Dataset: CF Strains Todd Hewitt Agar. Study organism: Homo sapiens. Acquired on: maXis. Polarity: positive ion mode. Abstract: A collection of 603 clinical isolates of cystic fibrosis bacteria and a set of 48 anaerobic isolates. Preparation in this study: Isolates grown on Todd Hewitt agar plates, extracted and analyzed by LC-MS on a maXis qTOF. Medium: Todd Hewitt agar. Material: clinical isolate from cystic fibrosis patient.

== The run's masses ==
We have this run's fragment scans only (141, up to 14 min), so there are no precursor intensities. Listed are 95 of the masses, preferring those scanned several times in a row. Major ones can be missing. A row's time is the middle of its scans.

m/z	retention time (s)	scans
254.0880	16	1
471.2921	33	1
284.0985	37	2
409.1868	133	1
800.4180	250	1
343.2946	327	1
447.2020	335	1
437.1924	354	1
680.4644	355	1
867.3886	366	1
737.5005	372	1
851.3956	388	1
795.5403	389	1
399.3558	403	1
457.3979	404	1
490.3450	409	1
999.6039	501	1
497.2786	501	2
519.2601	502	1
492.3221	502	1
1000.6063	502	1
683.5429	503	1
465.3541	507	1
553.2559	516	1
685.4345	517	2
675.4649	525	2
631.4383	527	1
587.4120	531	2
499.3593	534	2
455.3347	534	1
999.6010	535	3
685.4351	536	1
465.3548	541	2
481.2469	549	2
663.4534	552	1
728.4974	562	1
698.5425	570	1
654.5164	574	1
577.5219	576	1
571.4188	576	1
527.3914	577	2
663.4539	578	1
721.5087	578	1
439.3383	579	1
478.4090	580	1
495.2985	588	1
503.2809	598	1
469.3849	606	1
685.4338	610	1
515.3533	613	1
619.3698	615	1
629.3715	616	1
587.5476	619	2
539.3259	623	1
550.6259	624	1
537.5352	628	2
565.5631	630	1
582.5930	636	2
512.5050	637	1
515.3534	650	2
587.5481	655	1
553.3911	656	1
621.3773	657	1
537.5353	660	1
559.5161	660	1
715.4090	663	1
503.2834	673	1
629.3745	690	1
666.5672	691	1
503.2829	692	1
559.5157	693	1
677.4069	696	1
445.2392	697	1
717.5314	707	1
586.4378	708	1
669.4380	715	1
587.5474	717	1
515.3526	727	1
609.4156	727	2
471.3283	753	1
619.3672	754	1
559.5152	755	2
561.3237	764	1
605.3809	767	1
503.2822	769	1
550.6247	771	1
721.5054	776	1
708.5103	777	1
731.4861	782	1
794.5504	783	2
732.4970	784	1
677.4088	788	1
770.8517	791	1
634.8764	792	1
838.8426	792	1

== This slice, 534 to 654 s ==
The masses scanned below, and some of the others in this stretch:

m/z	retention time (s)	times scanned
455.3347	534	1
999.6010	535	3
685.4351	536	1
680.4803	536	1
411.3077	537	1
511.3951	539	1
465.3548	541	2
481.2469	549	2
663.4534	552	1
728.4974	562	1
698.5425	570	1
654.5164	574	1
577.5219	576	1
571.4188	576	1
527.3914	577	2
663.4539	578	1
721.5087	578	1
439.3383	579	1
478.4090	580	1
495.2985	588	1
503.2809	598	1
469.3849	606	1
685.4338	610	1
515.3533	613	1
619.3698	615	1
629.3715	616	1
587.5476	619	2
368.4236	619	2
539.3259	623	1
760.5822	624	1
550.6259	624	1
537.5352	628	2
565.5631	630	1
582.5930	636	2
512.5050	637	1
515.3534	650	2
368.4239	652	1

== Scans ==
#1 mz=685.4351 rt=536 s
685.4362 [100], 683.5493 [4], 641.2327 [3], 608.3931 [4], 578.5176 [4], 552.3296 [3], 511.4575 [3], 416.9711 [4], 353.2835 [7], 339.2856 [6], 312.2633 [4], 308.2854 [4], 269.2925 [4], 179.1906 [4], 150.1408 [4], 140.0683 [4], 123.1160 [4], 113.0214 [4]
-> Composition C42H63NaO4P+; not identified further. Another ion of the same compound would help confirm this.

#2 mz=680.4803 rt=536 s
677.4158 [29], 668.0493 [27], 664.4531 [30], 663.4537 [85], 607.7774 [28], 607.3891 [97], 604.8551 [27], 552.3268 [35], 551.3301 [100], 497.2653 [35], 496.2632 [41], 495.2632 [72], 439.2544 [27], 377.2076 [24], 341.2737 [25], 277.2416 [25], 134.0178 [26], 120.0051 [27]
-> Best ion formula, uncertain: C42H67NO4P+.

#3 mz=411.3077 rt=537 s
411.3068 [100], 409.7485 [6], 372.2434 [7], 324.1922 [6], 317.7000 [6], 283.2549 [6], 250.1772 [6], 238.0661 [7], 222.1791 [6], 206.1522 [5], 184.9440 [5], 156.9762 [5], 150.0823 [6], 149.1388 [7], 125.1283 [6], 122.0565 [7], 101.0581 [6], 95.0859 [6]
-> Best ion formula, uncertain: C22H44NaO5+. Another ion of the same compound would help confirm this.

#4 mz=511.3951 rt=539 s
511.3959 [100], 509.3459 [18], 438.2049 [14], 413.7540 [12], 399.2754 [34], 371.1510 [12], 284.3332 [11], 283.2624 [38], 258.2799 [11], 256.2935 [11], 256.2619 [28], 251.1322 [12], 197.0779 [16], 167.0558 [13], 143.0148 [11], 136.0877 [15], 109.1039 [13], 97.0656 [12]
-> Fragments with one fitting formula: 97.0656 C6H9O+.

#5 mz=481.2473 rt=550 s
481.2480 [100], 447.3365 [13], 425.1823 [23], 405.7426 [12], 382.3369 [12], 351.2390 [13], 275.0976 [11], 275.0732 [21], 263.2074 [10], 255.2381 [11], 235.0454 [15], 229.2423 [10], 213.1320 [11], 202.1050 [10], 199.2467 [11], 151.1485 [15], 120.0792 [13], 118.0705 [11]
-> Losses from the precursor: C4H8 to 425.1823. Fragments with one fitting formula: 151.1485 C11H19+.

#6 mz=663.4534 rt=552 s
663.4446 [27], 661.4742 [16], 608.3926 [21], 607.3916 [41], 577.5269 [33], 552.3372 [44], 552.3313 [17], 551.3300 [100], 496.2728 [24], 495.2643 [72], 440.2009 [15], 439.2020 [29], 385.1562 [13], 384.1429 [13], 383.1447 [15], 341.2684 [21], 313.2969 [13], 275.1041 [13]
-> Tentatively Tris(2,4-di-tert-butylphenyl)phosphate, CC(C)(C)c1ccc(OP(=O)(Oc2ccc(C(C)(C)C)cc2C(C)(C)C)Oc2ccc(C(C)(C)C)cc2C(C)(C)C)c(C(C)(C)C)c1 or a related isomer (C42H63O4P, [M+H]+). Likely class: Organic phosphoric acids and derivatives.
Peak formulas, by exact mass: 385.1562 = C22H26O4P+; 439.2020 = C26H32O4P+; 495.2643 = C30H40O4P+; 551.3300 = C34H48O4P+; 607.3916 = C38H56O4P+ loss of C4H8; 663.4446 = C42H64O4P+ precursor
Structure candidates for C42H63O4P [M+H]+, most likely first: 0.45 Tris(2,4-di-tert-butylphenyl)phosphate, CC(C)(C)c1ccc(OP(=O)(Oc2ccc(C(C)(C)C)cc2C(C)(C)C)Oc2ccc(C(C)(C)C)cc2C(C)(C)C)c(C(C)(C)C)c1; 0.07 tris(2,6-ditert-butylphenyl) phosphate, CC(C)(C)c1cccc(C(C)(C)C)c1OP(=O)(Oc1c(C(C)(C)C)cccc1C(C)(C)C)Oc1c(C(C)(C)C)cccc1C(C)(C)C; 0.05 tris(2,5-ditert-butylphenyl) phosphate, CC(C)(C)c1ccc(C(C)(C)C)c(OP(=O)(Oc2cc(C(C)(C)C)ccc2C(C)(C)C)Oc2cc(C(C)(C)C)ccc2C(C)(C)C)c1; 0.43 none of these

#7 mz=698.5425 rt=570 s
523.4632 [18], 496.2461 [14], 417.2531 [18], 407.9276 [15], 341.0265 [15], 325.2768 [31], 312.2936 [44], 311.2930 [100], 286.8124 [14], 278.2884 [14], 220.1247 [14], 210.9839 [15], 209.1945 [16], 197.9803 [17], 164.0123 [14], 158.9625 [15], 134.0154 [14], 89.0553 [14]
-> Best ion formula, uncertain: C36H76NO11+. A better scan would help confirm this.

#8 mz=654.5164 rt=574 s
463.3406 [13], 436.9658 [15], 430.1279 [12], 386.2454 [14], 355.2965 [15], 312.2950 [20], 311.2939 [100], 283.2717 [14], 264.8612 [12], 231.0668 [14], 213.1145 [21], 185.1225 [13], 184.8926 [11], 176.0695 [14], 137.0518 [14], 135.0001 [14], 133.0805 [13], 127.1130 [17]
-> Best ion formula, uncertain: C34H72NO10+. A better scan would help confirm this. Some main peaks are unassigned, so the spectrum may be mixed.

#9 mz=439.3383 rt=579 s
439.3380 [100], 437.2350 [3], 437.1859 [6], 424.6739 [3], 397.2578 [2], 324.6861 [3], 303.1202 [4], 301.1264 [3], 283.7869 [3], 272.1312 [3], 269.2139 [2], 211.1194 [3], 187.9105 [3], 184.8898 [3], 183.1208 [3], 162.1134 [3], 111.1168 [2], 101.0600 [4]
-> Best ion formula, uncertain: C24H48NaO5+. Another ion of the same compound would help confirm this.

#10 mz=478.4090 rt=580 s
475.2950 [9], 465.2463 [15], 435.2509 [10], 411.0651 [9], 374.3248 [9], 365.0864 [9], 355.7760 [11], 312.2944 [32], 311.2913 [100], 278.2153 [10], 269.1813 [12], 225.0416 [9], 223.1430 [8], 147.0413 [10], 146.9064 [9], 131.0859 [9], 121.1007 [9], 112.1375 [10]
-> Ion C26H56NO6+, likely [M+NH4]+ of C26H52O6; structure open. Some main peaks are unassigned, so the spectrum may be mixed.

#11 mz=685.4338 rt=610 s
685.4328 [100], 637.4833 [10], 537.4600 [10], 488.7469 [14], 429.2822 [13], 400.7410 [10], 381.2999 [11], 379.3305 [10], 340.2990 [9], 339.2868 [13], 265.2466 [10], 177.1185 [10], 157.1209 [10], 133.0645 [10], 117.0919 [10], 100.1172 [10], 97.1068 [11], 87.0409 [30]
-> Composition C42H63NaO4P+; not identified further. Another ion of the same compound would help confirm this.

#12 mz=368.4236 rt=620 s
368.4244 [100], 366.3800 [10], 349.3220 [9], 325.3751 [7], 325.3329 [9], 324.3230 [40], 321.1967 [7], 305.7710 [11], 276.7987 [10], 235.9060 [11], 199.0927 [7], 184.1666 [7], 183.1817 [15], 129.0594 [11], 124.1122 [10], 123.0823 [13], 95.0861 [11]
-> Best ion formula, uncertain: C25H54N+. A better scan would help confirm this.

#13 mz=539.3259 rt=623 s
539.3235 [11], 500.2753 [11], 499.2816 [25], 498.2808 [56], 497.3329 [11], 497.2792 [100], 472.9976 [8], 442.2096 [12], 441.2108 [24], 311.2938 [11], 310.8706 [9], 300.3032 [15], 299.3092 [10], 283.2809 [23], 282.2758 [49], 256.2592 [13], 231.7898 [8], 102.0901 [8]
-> Composition C31H49NaO4P+; not identified further. Another ion of the same compound would help confirm this. Some main peaks are unassigned, so the spectrum may be mixed.

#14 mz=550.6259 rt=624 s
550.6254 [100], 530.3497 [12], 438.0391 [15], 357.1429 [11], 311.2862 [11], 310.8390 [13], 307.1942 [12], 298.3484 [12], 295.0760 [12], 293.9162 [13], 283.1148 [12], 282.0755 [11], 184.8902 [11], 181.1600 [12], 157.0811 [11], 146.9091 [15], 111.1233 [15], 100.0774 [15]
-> Best ion formula, uncertain: C38H80N+. A better scan would help confirm this. Some main peaks are unassigned, so the spectrum may be mixed.

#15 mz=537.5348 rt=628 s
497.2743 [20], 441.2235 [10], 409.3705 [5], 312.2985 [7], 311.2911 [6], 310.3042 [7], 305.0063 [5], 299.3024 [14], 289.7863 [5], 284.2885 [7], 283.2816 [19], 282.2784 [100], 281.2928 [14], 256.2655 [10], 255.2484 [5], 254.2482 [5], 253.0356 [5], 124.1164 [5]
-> Best ion formula, uncertain: C34H69N2O2+.
Peak formulas, by exact mass: 254.2482 = C16H32NO+; 281.2928 = C18H37N2+; 282.2784 = C18H36NO+; 299.3024 = C18H39N2O+; 311.2911 = C20H39O2+
Structure candidates for C34H68N2O2 [M+H]+, most likely first: 0.22 N-[2-(hexadecanoylamino)ethyl]hexadecanamide, CCCCCCCCCCCCCCCC(=O)NCCNC(=O)CCCCCCCCCCCCCCC; 0.03 2-hexyl-N-[2-(2-hexyldecanoylamino)ethyl]decanamide, CCCCCCCCC(CCCCCC)C(=O)NCCNC(=O)C(CCCCCC)CCCCCCCC; 0.75 none of these

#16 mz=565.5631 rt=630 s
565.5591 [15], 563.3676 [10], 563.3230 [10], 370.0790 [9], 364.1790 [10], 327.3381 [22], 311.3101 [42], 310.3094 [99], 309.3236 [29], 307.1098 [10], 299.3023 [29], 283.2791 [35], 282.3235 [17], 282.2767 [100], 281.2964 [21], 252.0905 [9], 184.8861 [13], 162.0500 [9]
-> Tentatively N-[2-(hexadecanoylamino)ethyl]octadecanamide, CCCCCCCCCCCCCCCCCC(=O)NCCNC(=O)CCCCCCCCCCCCCCC or a related isomer (C36H72N2O2, [M+H]+). A better scan would help confirm this.
Peak formulas, by exact mass: 281.2964 = C18H37N2+; 282.2767 = C18H36NO+; 299.3023 = C18H39N2O+; 309.3236 = C20H41N2+; 310.3094 = C20H40NO+; 327.3381 = C20H43N2O+; 565.5591 = C36H73N2O2+ precursor

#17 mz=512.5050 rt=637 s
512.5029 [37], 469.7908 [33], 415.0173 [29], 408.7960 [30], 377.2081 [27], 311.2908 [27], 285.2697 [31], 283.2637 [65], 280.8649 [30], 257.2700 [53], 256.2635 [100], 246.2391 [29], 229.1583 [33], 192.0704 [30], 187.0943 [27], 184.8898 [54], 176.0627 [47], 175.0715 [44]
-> Best ion formula, uncertain: C32H66NO3+. Some main peaks are unassigned, so the spectrum may be mixed.

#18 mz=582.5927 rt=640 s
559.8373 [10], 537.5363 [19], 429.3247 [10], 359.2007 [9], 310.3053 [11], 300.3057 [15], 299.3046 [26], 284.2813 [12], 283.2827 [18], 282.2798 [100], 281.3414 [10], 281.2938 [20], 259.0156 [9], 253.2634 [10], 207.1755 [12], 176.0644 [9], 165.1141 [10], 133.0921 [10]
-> Best ion formula, uncertain: C36H76N3O2+. Another ion of the same compound would help confirm this.
Peak formulas, by exact mass: 253.2634 = C16H33N2+; 281.2938 = C18H37N2+; 282.2798 = C18H36NO+; 299.3046 = C18H39N2O+; 537.5363 = C34H69N2O2+ loss of C2H7N

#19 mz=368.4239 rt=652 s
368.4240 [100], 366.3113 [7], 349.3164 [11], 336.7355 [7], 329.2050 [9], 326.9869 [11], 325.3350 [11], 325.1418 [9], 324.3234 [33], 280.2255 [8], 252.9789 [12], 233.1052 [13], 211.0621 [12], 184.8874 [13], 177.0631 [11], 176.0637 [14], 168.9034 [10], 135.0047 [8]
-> Best ion formula, uncertain: C25H54N+. A better scan would help confirm this. Some main peaks are unassigned, so the spectrum may be mixed.

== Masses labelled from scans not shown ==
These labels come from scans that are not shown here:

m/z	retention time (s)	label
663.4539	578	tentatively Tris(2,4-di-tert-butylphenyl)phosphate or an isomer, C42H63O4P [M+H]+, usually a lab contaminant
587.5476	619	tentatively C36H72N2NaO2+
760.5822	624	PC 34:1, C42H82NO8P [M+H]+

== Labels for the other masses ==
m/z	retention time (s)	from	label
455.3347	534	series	likely an ethoxylated polymer, one of a series with steps of C2H4O
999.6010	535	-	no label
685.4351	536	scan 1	probably C42H63NaO4P+
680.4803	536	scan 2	tentatively C42H67NO4P+
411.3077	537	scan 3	tentatively C22H44NaO5+, in a PEG-type series, so probably a contaminant
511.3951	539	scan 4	no label
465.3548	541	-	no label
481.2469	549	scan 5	no label
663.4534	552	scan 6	tentatively Tris(2,4-di-tert-butylphenyl)phosphate or an isomer, C42H63O4P [M+H]+, usually a lab contaminant
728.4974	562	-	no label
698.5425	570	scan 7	tentatively C36H76NO11+
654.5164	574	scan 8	tentatively C34H72NO10+ (the spectrum may be mixed)
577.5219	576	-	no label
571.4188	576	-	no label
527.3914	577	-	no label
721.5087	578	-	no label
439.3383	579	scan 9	tentatively C24H48NaO5+
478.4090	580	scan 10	probably C26H52O6 [M+NH4]+ (the spectrum may be mixed)
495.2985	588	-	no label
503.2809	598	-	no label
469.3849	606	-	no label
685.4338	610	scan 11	probably C42H63NaO4P+
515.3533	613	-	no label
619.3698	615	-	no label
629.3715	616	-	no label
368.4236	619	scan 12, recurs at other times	tentatively C25H54N+ (perhaps background, or a peak's tail)
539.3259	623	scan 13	probably C31H49NaO4P+ (the spectrum may be mixed)
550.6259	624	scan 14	tentatively C38H80N+ (the spectrum may be mixed)
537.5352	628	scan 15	tentatively C34H69N2O2+
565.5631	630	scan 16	tentatively N-[2-(hexadecanoylamino)ethyl]octadecanamide or an isomer, C36H72N2O2 [M+H]+, usually a lab contaminant
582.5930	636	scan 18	tentatively C36H76N3O2+
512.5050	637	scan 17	tentatively C32H66NO3+ (the spectrum may be mixed)
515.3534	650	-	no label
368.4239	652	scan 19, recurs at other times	tentatively C25H54N+ (the spectrum may be mixed) (perhaps background, or a peak's tail)